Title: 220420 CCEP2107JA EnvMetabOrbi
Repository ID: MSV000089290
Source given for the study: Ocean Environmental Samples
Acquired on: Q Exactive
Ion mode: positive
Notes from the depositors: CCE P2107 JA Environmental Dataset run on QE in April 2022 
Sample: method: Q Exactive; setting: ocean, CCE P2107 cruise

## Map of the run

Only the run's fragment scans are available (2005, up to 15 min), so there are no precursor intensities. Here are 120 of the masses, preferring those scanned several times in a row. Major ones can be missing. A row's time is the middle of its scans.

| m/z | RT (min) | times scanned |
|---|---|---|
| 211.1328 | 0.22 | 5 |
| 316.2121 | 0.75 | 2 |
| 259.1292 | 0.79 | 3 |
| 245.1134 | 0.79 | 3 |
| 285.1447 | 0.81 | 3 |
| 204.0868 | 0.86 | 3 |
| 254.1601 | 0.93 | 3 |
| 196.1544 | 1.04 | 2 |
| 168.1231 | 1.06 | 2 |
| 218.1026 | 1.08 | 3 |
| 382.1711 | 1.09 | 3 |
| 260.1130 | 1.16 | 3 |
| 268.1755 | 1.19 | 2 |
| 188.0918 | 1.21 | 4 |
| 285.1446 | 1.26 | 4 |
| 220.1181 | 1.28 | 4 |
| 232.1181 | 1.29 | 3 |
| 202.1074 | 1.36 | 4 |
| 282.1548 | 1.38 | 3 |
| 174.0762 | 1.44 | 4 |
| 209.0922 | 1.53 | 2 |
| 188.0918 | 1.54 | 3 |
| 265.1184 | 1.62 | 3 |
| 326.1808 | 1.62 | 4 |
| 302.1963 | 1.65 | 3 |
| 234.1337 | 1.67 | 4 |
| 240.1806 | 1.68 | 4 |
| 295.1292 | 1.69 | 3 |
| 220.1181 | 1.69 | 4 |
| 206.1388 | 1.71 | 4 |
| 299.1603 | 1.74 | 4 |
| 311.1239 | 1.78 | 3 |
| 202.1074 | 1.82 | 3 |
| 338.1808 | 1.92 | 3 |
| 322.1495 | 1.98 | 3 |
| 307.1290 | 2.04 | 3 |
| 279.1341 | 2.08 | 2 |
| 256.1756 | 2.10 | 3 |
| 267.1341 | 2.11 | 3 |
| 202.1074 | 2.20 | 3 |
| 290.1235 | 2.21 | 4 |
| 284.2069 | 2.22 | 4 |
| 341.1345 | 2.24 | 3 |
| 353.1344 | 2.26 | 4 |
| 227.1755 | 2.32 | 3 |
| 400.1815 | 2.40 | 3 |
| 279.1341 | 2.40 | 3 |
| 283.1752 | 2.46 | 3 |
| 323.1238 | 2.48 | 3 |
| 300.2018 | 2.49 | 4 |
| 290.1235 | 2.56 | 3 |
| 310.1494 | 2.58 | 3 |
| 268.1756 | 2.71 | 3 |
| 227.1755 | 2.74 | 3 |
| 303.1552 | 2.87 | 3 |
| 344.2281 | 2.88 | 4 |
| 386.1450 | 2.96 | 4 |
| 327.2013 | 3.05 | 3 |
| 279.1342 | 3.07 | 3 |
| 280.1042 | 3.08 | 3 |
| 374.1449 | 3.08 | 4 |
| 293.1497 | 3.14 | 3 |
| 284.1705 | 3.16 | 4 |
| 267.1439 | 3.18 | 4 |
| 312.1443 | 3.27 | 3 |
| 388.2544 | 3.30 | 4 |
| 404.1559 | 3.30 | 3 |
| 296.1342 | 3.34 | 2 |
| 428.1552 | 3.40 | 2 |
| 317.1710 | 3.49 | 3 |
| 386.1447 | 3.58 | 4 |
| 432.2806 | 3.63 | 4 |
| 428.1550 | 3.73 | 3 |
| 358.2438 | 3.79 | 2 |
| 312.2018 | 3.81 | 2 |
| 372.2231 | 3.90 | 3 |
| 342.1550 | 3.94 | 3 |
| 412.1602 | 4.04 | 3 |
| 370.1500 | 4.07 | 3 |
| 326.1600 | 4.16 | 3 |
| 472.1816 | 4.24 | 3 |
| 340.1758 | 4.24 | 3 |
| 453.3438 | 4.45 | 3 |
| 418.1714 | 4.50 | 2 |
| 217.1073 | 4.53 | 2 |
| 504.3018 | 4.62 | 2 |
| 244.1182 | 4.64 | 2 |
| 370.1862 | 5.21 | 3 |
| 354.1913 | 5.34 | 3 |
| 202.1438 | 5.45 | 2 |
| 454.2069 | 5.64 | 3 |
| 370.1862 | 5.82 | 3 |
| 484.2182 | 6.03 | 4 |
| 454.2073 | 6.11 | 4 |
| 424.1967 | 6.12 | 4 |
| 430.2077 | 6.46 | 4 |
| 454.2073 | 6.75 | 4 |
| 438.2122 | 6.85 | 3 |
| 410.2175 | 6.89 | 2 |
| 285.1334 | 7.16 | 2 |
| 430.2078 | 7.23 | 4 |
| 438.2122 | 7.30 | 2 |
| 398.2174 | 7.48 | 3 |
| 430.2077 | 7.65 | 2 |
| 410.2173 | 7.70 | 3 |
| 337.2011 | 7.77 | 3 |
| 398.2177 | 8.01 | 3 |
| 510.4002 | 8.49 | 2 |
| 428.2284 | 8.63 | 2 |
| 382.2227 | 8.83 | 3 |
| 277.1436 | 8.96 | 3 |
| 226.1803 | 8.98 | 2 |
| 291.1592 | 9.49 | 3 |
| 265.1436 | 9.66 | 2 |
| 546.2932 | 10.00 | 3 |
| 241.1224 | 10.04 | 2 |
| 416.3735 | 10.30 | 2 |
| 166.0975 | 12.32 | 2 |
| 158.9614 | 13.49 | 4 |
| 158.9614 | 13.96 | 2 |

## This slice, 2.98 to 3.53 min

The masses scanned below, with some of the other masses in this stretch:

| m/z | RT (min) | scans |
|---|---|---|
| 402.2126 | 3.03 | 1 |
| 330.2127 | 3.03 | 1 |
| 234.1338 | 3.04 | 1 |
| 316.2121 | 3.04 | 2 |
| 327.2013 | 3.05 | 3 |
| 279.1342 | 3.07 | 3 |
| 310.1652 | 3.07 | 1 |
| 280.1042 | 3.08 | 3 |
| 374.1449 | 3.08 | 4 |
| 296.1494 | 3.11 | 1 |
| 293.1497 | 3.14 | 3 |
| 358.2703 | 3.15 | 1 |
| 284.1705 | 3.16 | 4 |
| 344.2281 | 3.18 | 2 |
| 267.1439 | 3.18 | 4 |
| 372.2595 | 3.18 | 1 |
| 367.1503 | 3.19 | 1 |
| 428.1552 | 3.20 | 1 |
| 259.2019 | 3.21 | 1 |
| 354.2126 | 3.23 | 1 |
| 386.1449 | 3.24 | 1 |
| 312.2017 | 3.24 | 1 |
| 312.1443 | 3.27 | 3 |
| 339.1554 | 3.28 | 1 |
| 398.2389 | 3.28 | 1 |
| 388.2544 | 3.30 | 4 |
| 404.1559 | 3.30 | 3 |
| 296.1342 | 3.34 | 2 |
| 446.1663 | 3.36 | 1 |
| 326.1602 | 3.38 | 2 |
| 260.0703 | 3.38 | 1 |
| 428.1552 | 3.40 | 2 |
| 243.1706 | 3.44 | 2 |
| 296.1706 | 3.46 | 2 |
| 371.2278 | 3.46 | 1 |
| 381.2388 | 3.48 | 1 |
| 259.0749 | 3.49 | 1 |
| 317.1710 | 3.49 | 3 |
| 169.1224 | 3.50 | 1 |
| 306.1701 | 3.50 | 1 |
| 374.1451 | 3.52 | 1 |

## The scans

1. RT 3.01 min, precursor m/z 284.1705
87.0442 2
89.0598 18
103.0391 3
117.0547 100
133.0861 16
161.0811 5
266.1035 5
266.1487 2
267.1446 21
[M+NH4]+ of C11H22O7; best candidate, uncertain: COC(=O)COCCOCCOCCOCCO. (p = 0.69). Likely class: Carboxylic acids and derivatives.
Fragment ions: 89.0598 = C4H9O2+; 117.0547 = C5H9O3+; 133.0861 = C6H13O3+; 267.1446 = C11H23O7+ loss of NH3
Structure candidates for C11H22O7 [M+NH4]+, most likely first: COC(=O)COCCOCCOCCOCCO (0.69); something else (0.31)

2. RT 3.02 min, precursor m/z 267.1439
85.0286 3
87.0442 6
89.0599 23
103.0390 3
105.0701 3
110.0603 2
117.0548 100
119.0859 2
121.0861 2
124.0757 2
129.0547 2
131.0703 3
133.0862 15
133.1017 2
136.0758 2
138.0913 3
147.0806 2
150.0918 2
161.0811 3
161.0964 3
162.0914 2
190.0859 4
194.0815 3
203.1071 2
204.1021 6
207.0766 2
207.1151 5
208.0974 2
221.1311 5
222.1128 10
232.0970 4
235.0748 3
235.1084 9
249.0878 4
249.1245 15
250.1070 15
Appears at about the same time as scan 1, and together they fit one molecule, C11H22O7, as [M+NH4]+ there and [M+H]+ here. So this ion is probably C11H23O7+.
Fragment ions: 87.0442 = C4H7O2+; 89.0599 = C4H9O2+; 117.0548 = C5H9O3+; 133.0862 = C6H13O3+
Structure candidates for C11H22O7 [M+H]+, most likely first: COC(=O)COCCOCCOCCOCCO (0.22); something else (0.78)

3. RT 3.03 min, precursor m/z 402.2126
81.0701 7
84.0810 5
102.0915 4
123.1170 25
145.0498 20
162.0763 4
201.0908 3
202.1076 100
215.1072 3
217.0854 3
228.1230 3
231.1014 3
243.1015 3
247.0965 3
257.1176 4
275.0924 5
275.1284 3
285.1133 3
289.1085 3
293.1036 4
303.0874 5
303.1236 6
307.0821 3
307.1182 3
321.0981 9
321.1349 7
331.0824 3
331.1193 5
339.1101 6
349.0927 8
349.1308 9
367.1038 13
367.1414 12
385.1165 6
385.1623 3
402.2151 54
C19H32NO8+; most likely C19H31NO8 as [M+H]+. No structure assigned. (p = 0.89). Likely class: Carboxylic acids and derivatives.
Fragment ions: 81.0701 = C6H9+; 84.0810 = C5H10N+; 123.1170 = C9H15+; 145.0498 = C6H9O4+; 162.0763 = C6H12NO4+; 202.1076 = C9H16NO4+; 303.1236 = C17H19O5+; 402.2151 = C19H32NO8+ (precursor)
Structure candidates for C19H31NO8 [M+H]+, most likely first: CC1(C)CC(OC(=O)CCC(=O)O)CC(C)(C)N1CCOC(=O)CCC(=O)O (in silico) (0.22); something else (0.78)

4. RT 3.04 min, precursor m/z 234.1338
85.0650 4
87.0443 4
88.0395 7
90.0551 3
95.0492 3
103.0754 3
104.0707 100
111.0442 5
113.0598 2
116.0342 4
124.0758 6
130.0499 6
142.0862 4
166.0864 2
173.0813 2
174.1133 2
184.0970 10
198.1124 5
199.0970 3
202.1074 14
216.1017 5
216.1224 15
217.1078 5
[M+H]+ of C10H19NO5; best candidate, uncertain: Methyl pantothenate, COC(=O)CCNC(=O)C(O)C(C)(C)CO. (p = 0.63). Likely class: Carboxylic acids and derivatives.
Fragment ions: 85.0650 = C5H9O+; 87.0443 = C4H7O2+; 88.0395 = C3H6NO2+; 104.0707 = C4H10NO2+; 111.0442 = C6H7O2+; 124.0758 = C7H10NO+; 130.0499 = C5H8NO3+; 184.0970 = C9H14NO3+; 198.1124 = C10H16NO3+ loss of 2 H2O; 202.1074 = C9H16NO4+ loss of CH4O; 216.1224 = C10H18NO4+ loss of H2O; 217.1078 = C10H17O5+ loss of NH3
Structure candidates for C10H19NO5 [M+H]+, most likely first: Methyl pantothenate, COC(=O)CCNC(=O)C(O)C(C)(C)CO (0.63); something else (0.37)

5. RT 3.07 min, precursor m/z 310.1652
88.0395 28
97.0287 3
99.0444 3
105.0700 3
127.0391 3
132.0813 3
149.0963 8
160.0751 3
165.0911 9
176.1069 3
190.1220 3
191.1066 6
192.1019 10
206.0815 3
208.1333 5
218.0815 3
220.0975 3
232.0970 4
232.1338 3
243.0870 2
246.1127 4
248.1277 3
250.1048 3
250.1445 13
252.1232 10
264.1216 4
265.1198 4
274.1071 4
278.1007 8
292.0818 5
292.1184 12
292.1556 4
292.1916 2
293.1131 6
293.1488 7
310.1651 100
Ion formula C16H24NO5+; adduct and structure open. (p = 1.00).
Fragment ions: 88.0395 = C3H6NO2+; 97.0287 = C5H5O2+; 99.0444 = C5H7O2+; 105.0700 = C8H9+; 127.0391 = C6H7O3+; 132.0813 = C9H10N+; 149.0963 = C10H13O+; 160.0751 = C10H10NO+; 165.0911 = C10H13O2+; 176.1069 = C11H14NO+; 190.1220 = C12H16NO+; 191.1066 = C12H15O2+; 192.1019 = C11H14NO2+; 206.0815 = C11H12NO3+; 208.1333 = C12H18NO2+; 220.0975 = C12H14NO3+ loss of C4H10O2; 232.0970 = C13H14NO3+; 232.1338 = C14H18NO2+ loss of C2H6O3; 246.1127 = C14H16NO3+; 248.1277 = C14H18NO3+ loss of C2H6O2; 250.1445 = C14H20NO3+ loss of C2H4O2; 252.1232 = C13H18NO4+ loss of C3H6O; 292.1556 = C16H22NO4+ loss of H2O; 310.1651 = C16H24NO5+ (precursor)

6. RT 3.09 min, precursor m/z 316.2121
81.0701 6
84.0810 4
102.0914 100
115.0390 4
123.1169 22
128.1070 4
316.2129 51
C16H30NO5+; most likely C16H29NO5 as [M+H]+. No structure assigned. (p = 0.91). Likely class: Fatty Acyls.
Fragment ions: 81.0701 = C6H9+; 84.0810 = C5H10N+; 102.0914 = C5H12NO+; 115.0390 = C5H7O3+; 123.1169 = C9H15+; 316.2129 = C16H30NO5+ (precursor)
Structure candidates for C16H29NO5 [M+H]+, most likely first: COC(=O)CCC(=O)OCCN1C(C)(C)CC(O)CC1(C)C (0.06); CC1(C)CC(OC(=O)CCCC(=O)O)CC(C)(C)N1CCO (in silico) (0.03); COC(=O)CCC(=O)OC1CC(C)(C)N(CCO)C(C)(C)C1 (in silico) (0.03); something else (0.88)

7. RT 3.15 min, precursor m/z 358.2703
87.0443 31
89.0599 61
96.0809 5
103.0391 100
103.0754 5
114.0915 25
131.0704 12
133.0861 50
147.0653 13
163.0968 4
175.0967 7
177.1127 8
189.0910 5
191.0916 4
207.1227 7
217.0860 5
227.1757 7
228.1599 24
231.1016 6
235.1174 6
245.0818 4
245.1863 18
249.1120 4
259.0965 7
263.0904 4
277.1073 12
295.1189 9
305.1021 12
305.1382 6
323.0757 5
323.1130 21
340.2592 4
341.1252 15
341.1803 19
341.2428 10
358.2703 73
C18H36N3O4+; most likely C18H35N3O4 as [M+H]+. No structure assigned. (p = 0.96).
Fragment ions: 87.0443 = C4H7O2+; 96.0809 = C6H10N+; 103.0391 = C4H7O3+; 103.0754 = C5H11O2+; 114.0915 = C6H12NO+; 131.0704 = C6H11O3+; 147.0653 = C6H11O4+; 163.0968 = C7H15O4+; 175.0967 = C8H15O4+; 189.0910 = C12H13O2+; 227.1757 = C12H23N2O2+; 228.1599 = C12H22NO3+; 245.1863 = C12H25N2O3+; 340.2592 = C18H34N3O3+ loss of H2O; 358.2703 = C18H36N3O4+ (precursor)
Structure candidates for C18H35N3O4 [M+H]+, most likely first: 6-[6-(6-aminohexanoylamino)hexanoylamino]hexanoic acid, NCCCCCC(=O)NCCCCCC(=O)NCCCCCC(=O)O (0.49); something else (0.51)

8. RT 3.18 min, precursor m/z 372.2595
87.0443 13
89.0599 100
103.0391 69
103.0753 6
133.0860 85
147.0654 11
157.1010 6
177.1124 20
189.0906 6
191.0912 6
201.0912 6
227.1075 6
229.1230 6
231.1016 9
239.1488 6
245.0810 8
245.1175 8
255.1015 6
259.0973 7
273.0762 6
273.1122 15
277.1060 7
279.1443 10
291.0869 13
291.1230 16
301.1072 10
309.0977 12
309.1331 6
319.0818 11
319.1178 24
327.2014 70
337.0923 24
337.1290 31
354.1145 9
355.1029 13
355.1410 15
C16H38NO8+; most likely C16H34O8 as [M+NH4]+. No structure assigned. (p = 0.90). Likely class: Organooxygen compounds.
Fragment ions: 87.0443 = C4H7O2+; 89.0599 = C4H9O2+; 103.0391 = C4H7O3+; 103.0753 = C5H11O2+; 133.0860 = C6H13O3+; 147.0654 = C6H11O4+; 157.1010 = C12H13+; 177.1124 = C8H17O4+; 189.0906 = C12H13O2+; 191.0912 = C8H15O5+; 239.1488 = C10H23O6+; 327.2014 = C14H31O8+ loss of C2H7N
Structure candidates for C16H34O8 [M+NH4]+, most likely first: CCOCCOCCOCCOCCOCCOCCOCCO (0.20); something else (0.80)

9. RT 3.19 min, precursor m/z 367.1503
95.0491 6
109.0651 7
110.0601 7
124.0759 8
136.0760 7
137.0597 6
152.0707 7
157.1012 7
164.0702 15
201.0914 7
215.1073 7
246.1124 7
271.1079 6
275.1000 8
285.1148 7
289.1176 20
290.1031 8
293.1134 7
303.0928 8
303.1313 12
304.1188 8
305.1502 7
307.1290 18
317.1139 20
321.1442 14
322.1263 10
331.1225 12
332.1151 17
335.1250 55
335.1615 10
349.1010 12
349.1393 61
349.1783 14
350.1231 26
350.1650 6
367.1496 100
Ion formula C17H23N2O7+; adduct and structure open. (p = 0.97).
Fragment ions: 95.0491 = C6H7O+; 109.0651 = C7H9O+; 110.0601 = C6H8NO+; 124.0759 = C7H10NO+; 136.0760 = C8H10NO+; 137.0597 = C8H9O2+; 152.0707 = C8H10NO2+; 157.1012 = C12H13+; 164.0702 = C9H10NO2+; 201.0914 = C13H13O2+; 215.1073 = C14H15O2+; 246.1124 = C14H16NO3+; 271.1079 = C15H15N2O3+; 275.1000 = C11H17NO7+•; 290.1031 = C15H16NO5+ loss of C2H7NO2; 293.1134 = C14H17N2O5+ loss of C3H6O2; 303.1313 = C13H21NO7+•; 304.1188 = C16H18NO5+ loss of CH5NO2; 305.1502 = C16H21N2O4+ loss of CH2O3; 307.1290 = C15H19N2O5+ loss of C2H4O2; 317.1139 = C16H17N2O5+; 321.1442 = C16H21N2O5+ loss of CH2O2; 335.1250 = C16H19N2O6+ loss of CH4O; 349.1393 = C17H21N2O6+ loss of H2O; 350.1231 = C17H20NO7+ loss of NH3; 367.1496 = C17H23N2O7+ (precursor)

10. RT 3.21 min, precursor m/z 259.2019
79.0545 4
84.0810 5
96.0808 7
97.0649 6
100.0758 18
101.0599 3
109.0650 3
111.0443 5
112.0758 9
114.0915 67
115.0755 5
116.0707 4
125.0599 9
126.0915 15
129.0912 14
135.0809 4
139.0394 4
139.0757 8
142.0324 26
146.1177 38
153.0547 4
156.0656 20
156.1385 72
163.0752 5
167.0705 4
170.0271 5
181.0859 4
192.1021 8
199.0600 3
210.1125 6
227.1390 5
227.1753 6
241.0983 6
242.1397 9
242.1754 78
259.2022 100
C13H27N2O3+; most likely C13H26N2O3 as [M+H]+. No structure assigned. (p = 0.94).
Fragment ions: 79.0545 = C6H7+; 84.0810 = C5H10N+; 96.0808 = C6H10N+; 97.0649 = C6H9O+; 100.0758 = C5H10NO+; 101.0599 = C5H9O2+; 109.0650 = C7H9O+; 111.0443 = C6H7O2+; 112.0758 = C6H10NO+; 114.0915 = C6H12NO+; 115.0755 = C6H11O2+; 116.0707 = C5H10NO2+; 125.0599 = C7H9O2+; 126.0915 = C7H12NO+; 129.0912 = C7H13O2+; 135.0809 = C9H11O+; 139.0394 = C7H7O3+; 139.0757 = C8H11O2+; 146.1177 = C7H16NO2+; 156.1385 = C9H18NO+; 227.1753 = C12H23N2O2+ loss of CH4O; 242.1754 = C13H24NO3+ loss of NH3; 259.2022 = C13H27N2O3+ (precursor)

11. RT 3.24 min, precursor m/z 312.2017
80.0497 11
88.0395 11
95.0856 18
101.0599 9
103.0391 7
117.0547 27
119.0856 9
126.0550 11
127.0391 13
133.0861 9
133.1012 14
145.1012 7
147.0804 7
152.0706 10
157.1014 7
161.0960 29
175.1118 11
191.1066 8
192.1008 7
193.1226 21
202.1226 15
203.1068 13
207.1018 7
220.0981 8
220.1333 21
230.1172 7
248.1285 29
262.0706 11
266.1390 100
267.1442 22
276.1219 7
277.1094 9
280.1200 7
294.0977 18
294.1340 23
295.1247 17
Ion formula probably C13H30NO7+. This spectrum alone may not be enough to confirm it.

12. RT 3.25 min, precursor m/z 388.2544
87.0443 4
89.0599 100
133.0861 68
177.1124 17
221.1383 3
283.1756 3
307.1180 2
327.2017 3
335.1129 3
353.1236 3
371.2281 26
Octaethylene glycol, OCCOCCOCCOCCOCCOCCOCCOCCO; C16H34O9, [M+NH4]+. No standard was run. (p = 0.90). Likely class: Organooxygen compounds.
Fragment ions: 87.0443 = C4H7O2+; 89.0599 = C4H9O2+ (piece *CCOCCO); 133.0861 = C6H13O3+ (piece *CCOCCOCCO); 177.1124 = C8H17O4+ (piece *CCOCCOCCOCCO); 371.2281 = C16H35O9+ loss of NH3
Structure candidates for C16H34O9 [M+NH4]+, most likely first: Octaethylene glycol, OCCOCCOCCOCCOCCOCCOCCOCCO (0.90); something else (0.10)

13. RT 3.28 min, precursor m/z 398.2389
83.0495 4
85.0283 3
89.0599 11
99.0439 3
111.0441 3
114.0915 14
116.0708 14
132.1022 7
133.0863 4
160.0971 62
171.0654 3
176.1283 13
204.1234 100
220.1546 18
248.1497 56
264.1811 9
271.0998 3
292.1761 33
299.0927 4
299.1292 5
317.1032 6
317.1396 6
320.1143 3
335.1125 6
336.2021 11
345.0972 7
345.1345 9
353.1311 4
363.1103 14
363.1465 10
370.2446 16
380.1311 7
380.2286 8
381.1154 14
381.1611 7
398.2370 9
Ion formula C17H36NO9+; adduct and structure open. (p = 0.95).
Fragment ions: 89.0599 = C4H9O2+; 114.0915 = C6H12NO+; 116.0708 = C5H10NO2+; 132.1022 = C6H14NO2+; 133.0863 = C6H13O3+; 160.0971 = C7H14NO3+; 176.1283 = C8H18NO3+; 204.1234 = C9H18NO4+; 220.1546 = C10H22NO4+; 248.1497 = C11H22NO5+; 264.1811 = C12H26NO5+; 292.1761 = C13H26NO6+; 336.2021 = C15H30NO7+ loss of C2H6O2; 370.2446 = C16H36NO8+ loss of CO; 380.2286 = C17H34NO8+ loss of H2O; 398.2370 = C17H36NO9+ (precursor)

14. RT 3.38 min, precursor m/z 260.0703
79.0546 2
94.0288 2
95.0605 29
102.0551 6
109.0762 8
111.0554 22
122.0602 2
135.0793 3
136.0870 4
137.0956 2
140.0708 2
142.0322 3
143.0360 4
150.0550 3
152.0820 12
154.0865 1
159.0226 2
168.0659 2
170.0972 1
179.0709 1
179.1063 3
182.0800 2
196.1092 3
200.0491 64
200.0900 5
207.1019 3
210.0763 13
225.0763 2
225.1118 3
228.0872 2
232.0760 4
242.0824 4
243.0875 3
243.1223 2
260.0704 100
C9H14N3O4S+; most likely C9H13N3O4S as [M+H]+. No structure assigned. (p = 0.93). Likely class: Carboxylic acids and derivatives.
Fragment ions: 95.0605 = C5H7N2+; 102.0551 = C4H8NO2+; 109.0762 = C6H9N2+; 111.0554 = C5H7N2O+; 136.0870 = C7H10N3+; 142.0322 = C6H8NOS+; 150.0550 = C8H8NO2+; 152.0820 = C7H10N3O+; 196.1092 = C9H14N3O2+ loss of O2S; 200.0491 = C7H10N3O2S+ loss of C2H4O2; 232.0760 = C8H14N3O3S+ loss of CO; 260.0704 = C9H14N3O4S+ (precursor)

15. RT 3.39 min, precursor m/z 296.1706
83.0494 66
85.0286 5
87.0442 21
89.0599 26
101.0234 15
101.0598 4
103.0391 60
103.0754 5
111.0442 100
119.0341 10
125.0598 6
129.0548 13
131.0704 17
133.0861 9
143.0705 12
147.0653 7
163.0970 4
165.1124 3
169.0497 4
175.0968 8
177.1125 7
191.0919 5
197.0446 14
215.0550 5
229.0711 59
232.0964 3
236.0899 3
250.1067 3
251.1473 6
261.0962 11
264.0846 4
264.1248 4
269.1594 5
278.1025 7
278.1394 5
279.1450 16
C12H26NO7+; most likely C12H22O7 as [M+NH4]+. No structure assigned. (p = 0.95).
Fragment ions: 83.0494 = C5H7O+; 85.0286 = C4H5O2+; 87.0442 = C4H7O2+; 89.0599 = C4H9O2+; 101.0234 = C4H5O3+; 103.0391 = C4H7O3+; 103.0754 = C5H11O2+; 111.0442 = C6H7O2+; 119.0341 = C4H7O4+; 125.0598 = C7H9O2+; 129.0548 = C6H9O3+; 131.0704 = C6H11O3+; 133.0861 = C6H13O3+; 143.0705 = C7H11O3+; 147.0653 = C6H11O4+; 163.0970 = C7H15O4+; 175.0968 = C8H15O4+; 177.1125 = C8H17O4+; 191.0919 = C8H15O5+; 269.1594 = C11H25O7+ loss of HCN; 279.1450 = C12H23O7+ loss of NH3

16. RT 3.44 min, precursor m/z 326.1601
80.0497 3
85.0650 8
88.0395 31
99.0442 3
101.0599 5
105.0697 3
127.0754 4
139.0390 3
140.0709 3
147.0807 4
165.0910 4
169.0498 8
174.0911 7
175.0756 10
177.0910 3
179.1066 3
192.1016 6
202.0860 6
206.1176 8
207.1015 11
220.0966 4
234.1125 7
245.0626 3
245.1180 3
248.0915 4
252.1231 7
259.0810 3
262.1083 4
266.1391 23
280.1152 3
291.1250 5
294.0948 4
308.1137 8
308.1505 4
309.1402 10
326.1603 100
Ion formula C16H24NO6+; adduct and structure open. (p = 0.99).
Fragment ions: 80.0497 = C5H6N+; 85.0650 = C5H9O+; 88.0395 = C3H6NO2+; 99.0442 = C5H7O2+; 101.0599 = C5H9O2+; 105.0697 = C8H9+; 127.0754 = C7H11O2+; 139.0390 = C7H7O3+; 140.0709 = C7H10NO2+; 147.0807 = C10H11O+; 165.0910 = C10H13O2+; 169.0498 = C8H9O4+; 174.0911 = C11H12NO+; 175.0756 = C11H11O2+; 177.0910 = C11H13O2+; 179.1066 = C11H15O2+; 192.1016 = C11H14NO2+; 206.1176 = C12H16NO2+; 207.1015 = C12H15O3+; 220.0966 = C12H14NO3+; 234.1125 = C13H16NO3+ loss of C3H8O3; 245.1180 = C15H17O3+; 248.0915 = C13H14NO4+; 252.1231 = C13H18NO4+ loss of C3H6O2; 262.1083 = C14H16NO4+; 266.1391 = C14H20NO4+ loss of C2H4O2; 308.1505 = C16H22NO5+ loss of H2O; 326.1603 = C16H24NO6+ (precursor)

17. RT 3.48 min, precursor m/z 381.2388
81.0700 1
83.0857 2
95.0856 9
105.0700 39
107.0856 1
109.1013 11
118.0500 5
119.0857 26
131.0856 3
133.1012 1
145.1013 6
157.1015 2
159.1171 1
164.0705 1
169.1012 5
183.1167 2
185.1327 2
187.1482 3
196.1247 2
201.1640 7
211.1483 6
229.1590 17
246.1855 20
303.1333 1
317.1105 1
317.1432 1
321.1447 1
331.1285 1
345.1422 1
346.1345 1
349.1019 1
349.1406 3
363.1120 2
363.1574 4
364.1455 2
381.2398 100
Level 4: C20H32N2O5 | [M+H]+.
Fragment ions: 83.0857 = C6H11+; 95.0856 = C7H11+; 105.0700 = C8H9+; 109.1013 = C8H13+; 118.0500 = C4H8NO3+; 119.0857 = C9H11+; 131.0856 = C10H11+; 145.1013 = C11H13+; 169.1012 = C13H13+; 183.1167 = C14H15+; 185.1327 = C14H17+; 187.1482 = C14H19+; 201.1640 = C15H21+; 229.1590 = C16H21O+; 246.1855 = C16H24NO+; 381.2398 = C20H33N2O5+ (precursor)

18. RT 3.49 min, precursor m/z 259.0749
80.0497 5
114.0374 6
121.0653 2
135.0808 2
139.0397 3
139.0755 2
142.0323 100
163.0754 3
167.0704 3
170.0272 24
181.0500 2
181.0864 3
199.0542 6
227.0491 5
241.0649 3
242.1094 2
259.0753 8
C10H15N2O4S+; most likely C10H14N2O4S as [M+H]+. No structure assigned. (p = 0.98). Likely class: Carboxylic acids and derivatives.
Fragment ions: 80.0497 = C5H6N+; 114.0374 = C5H8NS+; 142.0323 = C6H8NOS+; 170.0272 = C7H8NO2S+ loss of C3H7NO2; 199.0542 = C8H11N2O2S+ loss of C2H4O2; 227.0491 = C9H11N2O3S+ loss of CH4O; 259.0753 = C10H15N2O4S+ (precursor)

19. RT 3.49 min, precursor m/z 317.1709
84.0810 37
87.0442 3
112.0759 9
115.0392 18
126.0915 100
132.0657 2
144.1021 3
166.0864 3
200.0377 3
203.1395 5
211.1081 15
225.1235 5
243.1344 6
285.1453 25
C14H25N2O6+; most likely C14H24N2O6 as [M+H]+. No structure assigned. (p = 1.00). Likely class: Carboxylic acids and derivatives.
Fragment ions: 84.0810 = C5H10N+; 112.0759 = C6H10NO+; 115.0392 = C5H7O3+; 126.0915 = C7H12NO+; 203.1395 = C9H19N2O3+; 211.1081 = C10H15N2O3+; 225.1235 = C11H17N2O3+ loss of C3H8O3; 243.1344 = C11H19N2O4+ loss of C3H6O2; 285.1453 = C13H21N2O5+ loss of CH4O

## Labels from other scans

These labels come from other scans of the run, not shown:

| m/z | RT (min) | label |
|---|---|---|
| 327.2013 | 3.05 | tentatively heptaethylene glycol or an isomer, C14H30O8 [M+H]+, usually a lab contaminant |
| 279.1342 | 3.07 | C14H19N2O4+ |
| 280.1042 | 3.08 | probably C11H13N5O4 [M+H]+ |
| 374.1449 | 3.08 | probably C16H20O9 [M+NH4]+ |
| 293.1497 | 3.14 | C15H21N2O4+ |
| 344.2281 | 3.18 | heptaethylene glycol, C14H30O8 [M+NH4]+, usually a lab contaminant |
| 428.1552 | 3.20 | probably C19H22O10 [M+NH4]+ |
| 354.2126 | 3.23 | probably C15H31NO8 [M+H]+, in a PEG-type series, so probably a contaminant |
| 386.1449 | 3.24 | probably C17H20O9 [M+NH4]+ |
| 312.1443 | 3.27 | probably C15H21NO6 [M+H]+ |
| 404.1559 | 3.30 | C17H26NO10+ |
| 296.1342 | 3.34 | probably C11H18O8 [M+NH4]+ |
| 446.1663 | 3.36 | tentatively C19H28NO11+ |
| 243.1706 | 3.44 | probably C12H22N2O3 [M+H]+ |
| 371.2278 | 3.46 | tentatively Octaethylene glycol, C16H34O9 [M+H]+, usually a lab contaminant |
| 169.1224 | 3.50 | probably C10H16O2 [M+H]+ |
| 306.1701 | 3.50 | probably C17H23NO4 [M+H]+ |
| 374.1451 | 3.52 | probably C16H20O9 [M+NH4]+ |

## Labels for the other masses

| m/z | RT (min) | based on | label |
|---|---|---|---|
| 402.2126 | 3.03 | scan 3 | probably C19H31NO8 [M+H]+ |
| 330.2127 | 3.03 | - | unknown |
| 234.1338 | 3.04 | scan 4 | tentatively Methyl pantothenate, C10H19NO5 [M+H]+ |
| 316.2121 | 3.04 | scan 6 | probably C16H29NO5 [M+H]+ |
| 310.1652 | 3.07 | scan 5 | C16H24NO5+ |
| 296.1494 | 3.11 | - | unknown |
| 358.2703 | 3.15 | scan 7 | probably C18H35N3O4 [M+H]+ |
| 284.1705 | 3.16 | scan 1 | tentatively COC(=O)COCCOCCOCCOCCO, C11H22O7 [M+NH4]+, usually a lab contaminant |
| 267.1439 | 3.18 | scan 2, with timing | probably [M+H]+ of the molecule that gives 284.1705 (tentatively COC(=O)COCCOCCOCCOCCO), usually a lab contaminant |
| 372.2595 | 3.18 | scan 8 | probably C16H34O8 [M+NH4]+ |
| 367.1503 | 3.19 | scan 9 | C17H23N2O7+ |
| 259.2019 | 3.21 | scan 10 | probably C13H26N2O3 [M+H]+ |
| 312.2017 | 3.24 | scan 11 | tentatively C13H30NO7+ |
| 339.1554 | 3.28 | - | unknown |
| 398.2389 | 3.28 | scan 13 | C17H36NO9+, in a PEG-type series, so probably a contaminant |
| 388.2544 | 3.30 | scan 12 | Octaethylene glycol, C16H34O9 [M+NH4]+, usually a lab contaminant |
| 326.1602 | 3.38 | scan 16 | C16H24NO6+ |
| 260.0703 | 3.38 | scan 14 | probably C9H13N3O4S [M+H]+ |
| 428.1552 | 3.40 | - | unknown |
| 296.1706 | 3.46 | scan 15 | probably C12H22O7 [M+NH4]+ |
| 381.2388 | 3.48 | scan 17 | probably C20H32N2O5 [M+H]+ |
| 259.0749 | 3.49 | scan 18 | probably C10H14N2O4S [M+H]+ |
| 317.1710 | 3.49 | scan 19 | probably C14H24N2O6 [M+H]+ |

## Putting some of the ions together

- At 3.16 min, 2 masses probably come from one molecule, tentatively COC(=O)COCCOCCOCCOCCO (C11H22O7), usually a lab contaminant: 284.1705 [M+NH4]+ and 267.1439 [M+H]+.